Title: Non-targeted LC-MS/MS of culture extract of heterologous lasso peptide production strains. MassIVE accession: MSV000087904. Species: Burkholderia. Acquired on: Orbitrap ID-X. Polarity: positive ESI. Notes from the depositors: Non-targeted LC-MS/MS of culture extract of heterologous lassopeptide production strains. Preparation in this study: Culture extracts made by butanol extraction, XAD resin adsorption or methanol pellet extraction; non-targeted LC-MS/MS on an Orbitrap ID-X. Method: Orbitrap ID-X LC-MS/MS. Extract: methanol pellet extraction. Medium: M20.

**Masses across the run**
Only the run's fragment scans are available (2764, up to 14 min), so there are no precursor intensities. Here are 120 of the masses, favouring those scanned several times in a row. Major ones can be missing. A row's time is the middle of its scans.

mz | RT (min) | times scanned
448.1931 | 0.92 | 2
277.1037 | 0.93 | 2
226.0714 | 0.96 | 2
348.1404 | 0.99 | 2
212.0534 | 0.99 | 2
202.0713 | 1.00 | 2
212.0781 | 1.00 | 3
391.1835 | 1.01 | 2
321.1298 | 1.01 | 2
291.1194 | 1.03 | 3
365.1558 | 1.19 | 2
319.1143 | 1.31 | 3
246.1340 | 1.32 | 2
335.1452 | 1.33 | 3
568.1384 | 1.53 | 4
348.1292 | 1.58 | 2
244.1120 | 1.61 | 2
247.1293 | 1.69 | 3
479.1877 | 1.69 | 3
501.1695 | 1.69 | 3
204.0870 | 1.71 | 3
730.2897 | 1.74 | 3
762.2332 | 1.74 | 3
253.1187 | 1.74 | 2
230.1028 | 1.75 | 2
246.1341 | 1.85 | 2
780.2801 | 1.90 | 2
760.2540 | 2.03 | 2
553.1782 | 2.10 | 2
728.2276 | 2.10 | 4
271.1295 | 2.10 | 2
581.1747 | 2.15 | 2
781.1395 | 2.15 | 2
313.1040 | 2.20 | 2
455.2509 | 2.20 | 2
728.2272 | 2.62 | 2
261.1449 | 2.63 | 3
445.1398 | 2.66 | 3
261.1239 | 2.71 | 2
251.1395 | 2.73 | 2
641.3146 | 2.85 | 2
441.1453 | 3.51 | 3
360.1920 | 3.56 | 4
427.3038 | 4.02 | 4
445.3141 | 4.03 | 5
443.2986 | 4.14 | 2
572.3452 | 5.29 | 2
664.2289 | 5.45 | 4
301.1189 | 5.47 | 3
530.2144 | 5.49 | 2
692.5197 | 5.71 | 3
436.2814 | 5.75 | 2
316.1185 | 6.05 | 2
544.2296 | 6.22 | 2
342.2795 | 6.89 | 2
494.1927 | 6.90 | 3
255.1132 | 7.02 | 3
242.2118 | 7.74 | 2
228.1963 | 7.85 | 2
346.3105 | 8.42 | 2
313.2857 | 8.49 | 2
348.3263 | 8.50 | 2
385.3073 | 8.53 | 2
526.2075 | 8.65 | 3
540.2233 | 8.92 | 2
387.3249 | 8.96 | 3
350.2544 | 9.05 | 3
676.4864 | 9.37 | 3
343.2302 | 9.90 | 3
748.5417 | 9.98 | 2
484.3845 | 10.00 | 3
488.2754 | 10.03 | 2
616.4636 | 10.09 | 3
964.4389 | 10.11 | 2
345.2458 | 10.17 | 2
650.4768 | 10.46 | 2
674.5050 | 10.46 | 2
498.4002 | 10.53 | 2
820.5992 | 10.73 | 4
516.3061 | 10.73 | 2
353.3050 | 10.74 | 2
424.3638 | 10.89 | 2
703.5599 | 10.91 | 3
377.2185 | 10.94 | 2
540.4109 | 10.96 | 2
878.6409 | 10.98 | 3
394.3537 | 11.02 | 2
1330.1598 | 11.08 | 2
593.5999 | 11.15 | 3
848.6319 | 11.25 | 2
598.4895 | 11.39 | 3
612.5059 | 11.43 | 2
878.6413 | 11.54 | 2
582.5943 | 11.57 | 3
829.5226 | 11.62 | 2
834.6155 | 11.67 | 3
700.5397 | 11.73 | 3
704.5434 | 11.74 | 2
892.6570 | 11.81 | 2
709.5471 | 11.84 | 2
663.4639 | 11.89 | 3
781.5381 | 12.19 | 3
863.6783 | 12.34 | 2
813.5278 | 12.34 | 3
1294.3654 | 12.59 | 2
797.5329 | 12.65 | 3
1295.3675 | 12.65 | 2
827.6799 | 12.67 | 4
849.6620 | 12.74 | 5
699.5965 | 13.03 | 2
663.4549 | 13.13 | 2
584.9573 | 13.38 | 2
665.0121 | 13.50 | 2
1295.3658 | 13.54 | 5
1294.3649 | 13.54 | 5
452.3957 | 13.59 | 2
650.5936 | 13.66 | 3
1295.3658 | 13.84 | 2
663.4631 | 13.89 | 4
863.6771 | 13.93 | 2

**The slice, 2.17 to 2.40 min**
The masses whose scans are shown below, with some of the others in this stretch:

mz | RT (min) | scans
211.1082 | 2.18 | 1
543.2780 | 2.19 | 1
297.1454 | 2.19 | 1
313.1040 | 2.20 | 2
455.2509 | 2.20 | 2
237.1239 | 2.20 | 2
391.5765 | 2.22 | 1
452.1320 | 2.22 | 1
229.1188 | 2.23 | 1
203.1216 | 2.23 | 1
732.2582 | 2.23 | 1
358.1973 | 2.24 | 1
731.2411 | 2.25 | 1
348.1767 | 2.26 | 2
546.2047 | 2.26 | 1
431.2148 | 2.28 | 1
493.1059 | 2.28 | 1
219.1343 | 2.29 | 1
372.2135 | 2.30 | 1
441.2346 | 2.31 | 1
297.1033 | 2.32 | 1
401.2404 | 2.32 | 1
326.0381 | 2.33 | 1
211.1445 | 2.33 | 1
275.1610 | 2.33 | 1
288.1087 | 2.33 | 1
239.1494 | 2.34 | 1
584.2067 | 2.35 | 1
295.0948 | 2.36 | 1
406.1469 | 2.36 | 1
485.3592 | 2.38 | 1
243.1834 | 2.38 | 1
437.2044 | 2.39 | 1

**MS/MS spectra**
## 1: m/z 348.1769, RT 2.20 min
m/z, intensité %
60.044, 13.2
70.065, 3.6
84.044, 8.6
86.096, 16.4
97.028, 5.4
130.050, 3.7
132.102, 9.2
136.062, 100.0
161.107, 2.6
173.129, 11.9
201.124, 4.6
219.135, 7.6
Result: The ion is C14H26N3O7+.

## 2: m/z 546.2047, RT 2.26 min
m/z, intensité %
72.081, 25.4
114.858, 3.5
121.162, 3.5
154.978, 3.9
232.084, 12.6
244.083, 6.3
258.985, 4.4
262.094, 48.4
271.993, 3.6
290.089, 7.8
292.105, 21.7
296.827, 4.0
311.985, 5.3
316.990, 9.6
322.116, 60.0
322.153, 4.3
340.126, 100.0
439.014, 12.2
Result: Low-mass fragments fit 72.081 C4H10N+. Formula: undetermined. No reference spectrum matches.

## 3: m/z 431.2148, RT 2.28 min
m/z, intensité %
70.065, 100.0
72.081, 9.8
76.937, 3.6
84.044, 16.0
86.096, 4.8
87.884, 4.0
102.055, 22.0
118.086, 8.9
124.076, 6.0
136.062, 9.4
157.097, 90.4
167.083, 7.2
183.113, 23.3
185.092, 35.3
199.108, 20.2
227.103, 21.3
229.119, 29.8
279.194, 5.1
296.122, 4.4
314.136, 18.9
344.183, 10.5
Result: Ion C18H31N4O8+, likely [M+H]+ of C18H30N4O8; structure open. Estimated probability 0.95. Class: Polypeptides.
Peak assignments:
  229.119 C10H17N2O4+
  227.103 C10H15N2O4+
  199.108 C9H15N2O3+
  185.092 C8H13N2O3+
  183.113 C9H15N2O2+
  157.097 C7H13N2O2+
  124.076 C7H10NO+
  118.086 C5H12NO2+
  102.055 C4H8NO2+
  86.096 C5H12N+
  84.044 C4H6NO+
  72.081 C4H10N+
  70.065 C4H8N+
Possible structures for C18H30N4O8 [M+H]+ (probability):
  CC(C)C(NC(=O)C(CCC(=O)O)NC(=O)C1CCCN1C(=O)C(N)CO)C(=O)O (in silico): 18%
  something else: 82%

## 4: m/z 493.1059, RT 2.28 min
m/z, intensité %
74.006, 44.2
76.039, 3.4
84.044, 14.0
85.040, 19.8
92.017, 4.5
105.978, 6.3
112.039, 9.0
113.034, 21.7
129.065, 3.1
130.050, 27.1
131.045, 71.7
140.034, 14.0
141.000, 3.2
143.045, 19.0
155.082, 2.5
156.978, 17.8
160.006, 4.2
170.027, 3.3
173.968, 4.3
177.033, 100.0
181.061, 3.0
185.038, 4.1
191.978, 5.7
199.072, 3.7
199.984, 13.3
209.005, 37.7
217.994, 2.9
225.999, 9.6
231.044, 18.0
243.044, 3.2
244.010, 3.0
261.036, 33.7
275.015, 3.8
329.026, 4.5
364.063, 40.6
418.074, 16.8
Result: Mass differences fit C2H5NO2 to 418.074, C5H7NO3 to 364.063. Low-mass fragments fit 143.045 C5H7N2O3+, 140.034 C6H6NO3+, 130.050 C5H8NO3+, 113.034 C4H5N2O2+, 112.039 C5H6NO2+, 85.040 C3H5N2O+, 84.044 C4H6NO+. Candidate ion formulas, none certain: C17H25N4O9S2+, score 0.17. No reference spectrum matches.

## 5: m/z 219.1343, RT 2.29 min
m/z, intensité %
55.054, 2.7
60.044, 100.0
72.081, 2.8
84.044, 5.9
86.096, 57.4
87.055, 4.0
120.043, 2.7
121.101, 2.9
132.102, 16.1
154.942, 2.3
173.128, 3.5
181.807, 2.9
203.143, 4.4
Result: Formula C9H18N2O4, ion [M+H]+. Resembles Serylleucine (CC(C)CC(NC(=O)C(N)CO)C(=O)O) but not peak for peak; possibly an isomer. Compound class: Organic acids and derivatives / Carboxylic acids and derivatives.
Peak assignments:
  173.128 C8H17N2O2+ (loss of CH2O2)
  132.102 C6H14NO2+ (loss of C3H5NO2)
  87.055 C3H7N2O+
  86.096 C5H12N+
  72.081 C4H10N+
  60.044 C2H6NO+

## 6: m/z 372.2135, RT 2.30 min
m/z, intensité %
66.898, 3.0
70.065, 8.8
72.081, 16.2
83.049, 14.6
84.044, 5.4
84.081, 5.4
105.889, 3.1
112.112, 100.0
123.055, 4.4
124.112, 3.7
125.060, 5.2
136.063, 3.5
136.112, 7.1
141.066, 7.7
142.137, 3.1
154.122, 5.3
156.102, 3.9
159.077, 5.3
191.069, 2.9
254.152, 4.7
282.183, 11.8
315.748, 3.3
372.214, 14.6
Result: Ion formula probably C17H30N3O6+. This ion alone may not settle the call. Estimated probability 0.69.
Peak assignments:
  372.214 C17H30N3O6+ precursor
  282.183 C16H26O4+•
  159.077 C6H11N2O3+
  154.122 C9H16NO+
  141.066 C6H9N2O2+
  136.112 C9H14N+
  125.060 C7H9O2+
  123.055 C6H7N2O+
  112.112 C7H14N+
  84.081 C5H10N+
  84.044 C4H6NO+
  83.049 C5H7O+
  72.081 C4H10N+
  70.065 C4H8N+

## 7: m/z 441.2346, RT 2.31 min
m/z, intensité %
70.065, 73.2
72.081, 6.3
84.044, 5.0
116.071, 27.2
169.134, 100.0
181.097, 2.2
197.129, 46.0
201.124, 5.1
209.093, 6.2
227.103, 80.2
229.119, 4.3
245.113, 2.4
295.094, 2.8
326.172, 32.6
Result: Ion C20H33N4O7+, likely [M+H]+ of C20H32N4O7; structure open. Estimated probability 0.98. Class: Polypeptides.
Peak assignments:
  326.172 C15H24N3O5+
  229.119 C10H17N2O4+
  227.103 C10H15N2O4+
  209.093 C10H13N2O3+
  201.124 C9H17N2O3+
  197.129 C10H17N2O2+
  169.134 C9H17N2O+
  116.071 C5H10NO2+
  84.044 C4H6NO+
  72.081 C4H10N+
  70.065 C4H8N+
Possible structures for C20H32N4O7 [M+H]+ (probability):
  CC(C)C(NC(=O)C1CCCN1)C(=O)NC(CCC(=O)O)C(=O)N1CCCC1C(=O)O (in silico): 22%
  something else: 78%

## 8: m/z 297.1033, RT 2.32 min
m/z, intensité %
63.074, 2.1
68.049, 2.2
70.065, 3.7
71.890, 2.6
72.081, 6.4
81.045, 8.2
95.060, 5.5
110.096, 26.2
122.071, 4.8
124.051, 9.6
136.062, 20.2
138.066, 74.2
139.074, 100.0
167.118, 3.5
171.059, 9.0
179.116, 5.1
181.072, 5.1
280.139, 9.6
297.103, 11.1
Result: Low-mass fragments fit 138.066 C6H8N3O+, 110.096 C7H12N+, 95.060 C5H7N2+, 81.045 C4H5N2+, 72.081 C4H10N+. Candidate ion formulas, none certain: C12H17N4O3S+, score 0.10. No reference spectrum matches.

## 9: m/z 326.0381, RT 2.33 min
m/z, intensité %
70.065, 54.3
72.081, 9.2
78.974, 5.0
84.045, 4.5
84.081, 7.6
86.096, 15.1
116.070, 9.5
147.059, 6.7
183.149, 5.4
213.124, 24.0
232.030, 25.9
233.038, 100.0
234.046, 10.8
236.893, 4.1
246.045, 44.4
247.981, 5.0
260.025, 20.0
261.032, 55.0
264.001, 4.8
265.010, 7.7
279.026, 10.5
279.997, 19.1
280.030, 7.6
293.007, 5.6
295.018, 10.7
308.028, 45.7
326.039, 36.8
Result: [M+H]+ of C11H11N5O3S2, probably Urothion, CSc1c(C(O)CO)sc2nc3nc(N)[nH]c(=O)c3nc12. Estimated probability 0.76. Class: Pteridines and derivatives.
Peak assignments:
  326.039 C11H12N5O3S2+ precursor
  308.028 C11H10N5O2S2+ (loss of H2O)
  295.018 C10H9N5O2S2+•
  279.997 C9H6N5O2S2+ (loss of C2H6O)
  264.001 C9H6N5OS2+ from *c1sc2nc3nc(N)[nH]c(=O)c3nc2c1SC
  261.032 C10H7N5O2S+•
  260.025 C10H6N5O2S+
  246.045 C10H8N5OS+ (loss of CH4O2S)
  232.030 C9H6N5OS+ (loss of C2H6O2S)
  84.045 C4H6NO+
  70.065 C4H8N+
Possible structures for C11H11N5O3S2 [M+H]+ (probability):
  Urothion, CSc1c(C(O)CO)sc2nc3nc(N)[nH]c(=O)c3nc12: 76%
  something else: 24%

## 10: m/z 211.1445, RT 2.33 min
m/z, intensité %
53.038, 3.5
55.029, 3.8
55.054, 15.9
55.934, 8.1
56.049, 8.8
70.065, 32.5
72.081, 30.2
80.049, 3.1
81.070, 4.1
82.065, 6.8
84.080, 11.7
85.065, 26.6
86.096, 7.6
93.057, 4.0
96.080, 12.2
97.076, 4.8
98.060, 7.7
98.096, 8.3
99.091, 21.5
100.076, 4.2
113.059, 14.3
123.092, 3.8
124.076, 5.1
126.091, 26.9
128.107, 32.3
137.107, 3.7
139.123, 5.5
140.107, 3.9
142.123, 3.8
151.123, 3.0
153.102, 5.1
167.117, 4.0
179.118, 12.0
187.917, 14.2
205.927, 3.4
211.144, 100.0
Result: Ion C11H19N2O2+, likely [M+H]+ of C11H18N2O2; structure open. Estimated probability 0.71.
Peak assignments:
  211.144 C11H19N2O2+ precursor
  179.118 C10H15N2O+ (loss of CH4O)
  167.117 C9H15N2O+ (loss of C2H4O)
  153.102 C8H13N2O+ (loss of C3H6O)
  151.123 C9H15N2+ (loss of C2H4O2)
  142.123 C8H16NO+ (loss of C3H3NO)
  140.107 C8H14NO+ (loss of C3H5NO)
  139.123 C8H15N2+ (loss of C3H4O2)
  137.107 C8H13N2+ (loss of C3H6O2)
  128.107 C7H14NO+ (loss of C4H5NO)
  126.091 C7H12NO+ (loss of C4H7NO)
  124.076 C7H10NO+ (loss of C4H9NO)
  123.092 C7H11N2+ (loss of C4H8O2)
  113.059 C6H9O2+ (loss of C5H10N2)
  100.076 C5H10NO+
  99.091 C5H11N2+
  98.096 C6H12N+
  98.060 C5H8NO+
  97.076 C5H9N2+
  96.080 C6H10N+
  93.057 C6H7N+•
  86.096 C5H12N+
  85.065 C5H9O+
  84.080 C5H10N+
  82.065 C5H8N+
  81.070 C6H9+
  80.049 C5H6N+
  72.081 C4H10N+
  70.065 C4H8N+
  56.049 C3H6N+
  55.054 C4H7+
  55.029 C2H3N2+
  53.038 C4H5+

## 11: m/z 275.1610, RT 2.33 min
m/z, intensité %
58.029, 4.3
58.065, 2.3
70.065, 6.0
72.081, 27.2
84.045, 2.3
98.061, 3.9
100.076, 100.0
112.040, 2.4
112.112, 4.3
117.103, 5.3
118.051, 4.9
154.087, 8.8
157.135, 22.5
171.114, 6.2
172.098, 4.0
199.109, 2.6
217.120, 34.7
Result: Ion formula probably C12H23N2O5+. This ion alone may not settle the call. Estimated probability 0.62.
Peak assignments:
  117.103 C5H13N2O+
  112.112 C7H14N+
  100.076 C5H10NO+
  72.081 C4H10N+
  70.065 C4H8N+
  58.029 C2H4NO+

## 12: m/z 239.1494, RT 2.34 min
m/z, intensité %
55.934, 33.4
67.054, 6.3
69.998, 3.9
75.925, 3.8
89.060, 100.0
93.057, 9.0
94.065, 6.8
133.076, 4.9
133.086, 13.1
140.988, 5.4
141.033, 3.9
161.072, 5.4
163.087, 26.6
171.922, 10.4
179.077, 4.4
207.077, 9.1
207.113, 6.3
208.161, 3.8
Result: Tentatively pentaethylene glycol, OCCOCCOCCOCCOCCO (C10H22O6, [M+H]+). Estimated probability 0.56.
Peak assignments:
  133.086 C6H13O3+
  89.060 C4H9O2+
  67.054 C5H7+
Possible structures for C10H22O6 [M+H]+ (probability):
  pentaethylene glycol, OCCOCCOCCOCCOCCO: 56%
  something else: 44%

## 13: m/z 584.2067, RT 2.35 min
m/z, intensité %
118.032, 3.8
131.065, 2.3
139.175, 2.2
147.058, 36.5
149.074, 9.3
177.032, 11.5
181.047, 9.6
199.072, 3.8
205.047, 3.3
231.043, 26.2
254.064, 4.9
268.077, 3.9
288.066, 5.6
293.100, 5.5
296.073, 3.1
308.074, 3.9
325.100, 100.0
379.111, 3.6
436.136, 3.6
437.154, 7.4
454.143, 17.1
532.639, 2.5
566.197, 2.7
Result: Ion formula probably C21H38N5O10S2+. Estimated probability 0.52.
Peak assignments:
  454.143 C15H28N5O7S2+
  181.047 C5H13N2OS2+
  149.074 C5H13N2OS+
  147.058 C5H11N2OS+

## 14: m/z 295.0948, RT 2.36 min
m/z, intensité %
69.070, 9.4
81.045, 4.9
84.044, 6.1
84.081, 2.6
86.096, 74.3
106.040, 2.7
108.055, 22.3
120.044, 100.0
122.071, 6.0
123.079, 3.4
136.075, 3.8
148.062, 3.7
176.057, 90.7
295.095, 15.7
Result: The ion is C14H11N6O2+. Estimated probability 0.97. Class: Pteridines and derivatives.
Peak assignments:
  295.095 C14H11N6O2+ precursor
  176.057 C7H6N5O+
  120.044 C7H6NO+
  108.055 C5H6N3+
  84.044 C4H6NO+
  81.045 C4H5N2+

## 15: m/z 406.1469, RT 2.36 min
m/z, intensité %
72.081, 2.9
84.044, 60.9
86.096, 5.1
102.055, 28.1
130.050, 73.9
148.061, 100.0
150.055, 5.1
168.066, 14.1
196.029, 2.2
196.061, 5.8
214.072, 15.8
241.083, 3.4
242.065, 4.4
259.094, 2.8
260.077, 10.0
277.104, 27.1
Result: [M+H]+ of C15H23N3O10; a weak lead is H-gamma-Glu-gamma-Glu-Glu-OH, NC(CCC(=O)NC(CCC(=O)NC(CCC(=O)O)C(=O)O)C(=O)O)C(=O)O or something close to it. Estimated probability 0.53. Class: Carboxylic acids and derivatives.
Peak assignments:
  277.104 C13H15N3O4+•
  260.077 C10H14NO7+
  242.065 C10H12NO6+
  196.061 C9H10NO4+
  168.066 C8H10NO3+
  150.055 C8H8NO2+
  148.061 C5H10NO4+
  130.050 C5H8NO3+
  102.055 C4H8NO2+
  86.096 C5H12N+
  84.044 C4H6NO+
Possible structures for C15H23N3O10 [M+H]+ (probability):
  H-gamma-Glu-gamma-Glu-Glu-OH, NC(CCC(=O)NC(CCC(=O)NC(CCC(=O)O)C(=O)O)C(=O)O)C(=O)O: 34%
  H-Glu-Glu-Glu-OH, NC(CCC(=O)O)C(=O)NC(CCC(=O)O)C(=O)NC(CCC(=O)O)C(=O)O: 6%
  NC(CCC(=O)NC(CCC(=O)O)C(=O)NC(CCC(=O)O)C(=O)O)C(=O)O: 5%
  NC(CCC(=O)O)C(=O)NC(CCC(=O)NC(CCC(=O)O)C(=O)O)C(=O)O: 3%
  something else: 52%

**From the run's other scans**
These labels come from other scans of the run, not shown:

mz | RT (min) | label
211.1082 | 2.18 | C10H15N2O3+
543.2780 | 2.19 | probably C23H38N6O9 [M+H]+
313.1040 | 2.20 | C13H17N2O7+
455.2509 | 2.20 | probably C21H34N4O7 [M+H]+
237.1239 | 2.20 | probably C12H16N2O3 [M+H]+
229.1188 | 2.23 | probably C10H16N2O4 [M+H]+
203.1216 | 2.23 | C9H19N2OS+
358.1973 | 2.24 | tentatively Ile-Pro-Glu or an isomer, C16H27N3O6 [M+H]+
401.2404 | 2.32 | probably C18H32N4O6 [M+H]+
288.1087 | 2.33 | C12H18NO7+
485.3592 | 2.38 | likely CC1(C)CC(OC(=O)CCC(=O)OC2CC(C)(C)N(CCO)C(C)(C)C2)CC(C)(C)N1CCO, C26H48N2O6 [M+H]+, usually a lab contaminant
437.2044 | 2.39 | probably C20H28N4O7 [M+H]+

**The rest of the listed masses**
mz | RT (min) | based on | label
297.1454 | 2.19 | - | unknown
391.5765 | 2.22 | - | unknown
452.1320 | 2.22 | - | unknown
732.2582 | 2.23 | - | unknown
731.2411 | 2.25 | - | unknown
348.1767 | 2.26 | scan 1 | probably C14H26N3O7+
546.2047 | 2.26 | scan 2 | unknown
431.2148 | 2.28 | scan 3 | probably C18H30N4O8 [M+H]+
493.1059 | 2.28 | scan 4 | unknown
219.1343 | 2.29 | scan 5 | tentatively Serylleucine or an isomer, C9H18N2O4 [M+H]+
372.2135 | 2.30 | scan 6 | tentatively C17H30N3O6+
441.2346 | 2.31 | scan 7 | probably C20H32N4O7 [M+H]+
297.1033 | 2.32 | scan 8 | unknown
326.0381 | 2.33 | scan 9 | likely Urothion, C11H11N5O3S2 [M+H]+
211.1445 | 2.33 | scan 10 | probably C11H18N2O2 [M+H]+
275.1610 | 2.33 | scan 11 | tentatively C12H23N2O5+
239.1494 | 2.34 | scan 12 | tentatively pentaethylene glycol, C10H22O6 [M+H]+, usually a lab contaminant
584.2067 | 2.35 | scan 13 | tentatively C21H38N5O10S2+
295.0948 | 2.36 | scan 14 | C14H11N6O2+
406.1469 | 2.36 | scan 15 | tentatively H-gamma-Glu-gamma-Glu-Glu-OH or an isomer, C15H23N3O10 [M+H]+
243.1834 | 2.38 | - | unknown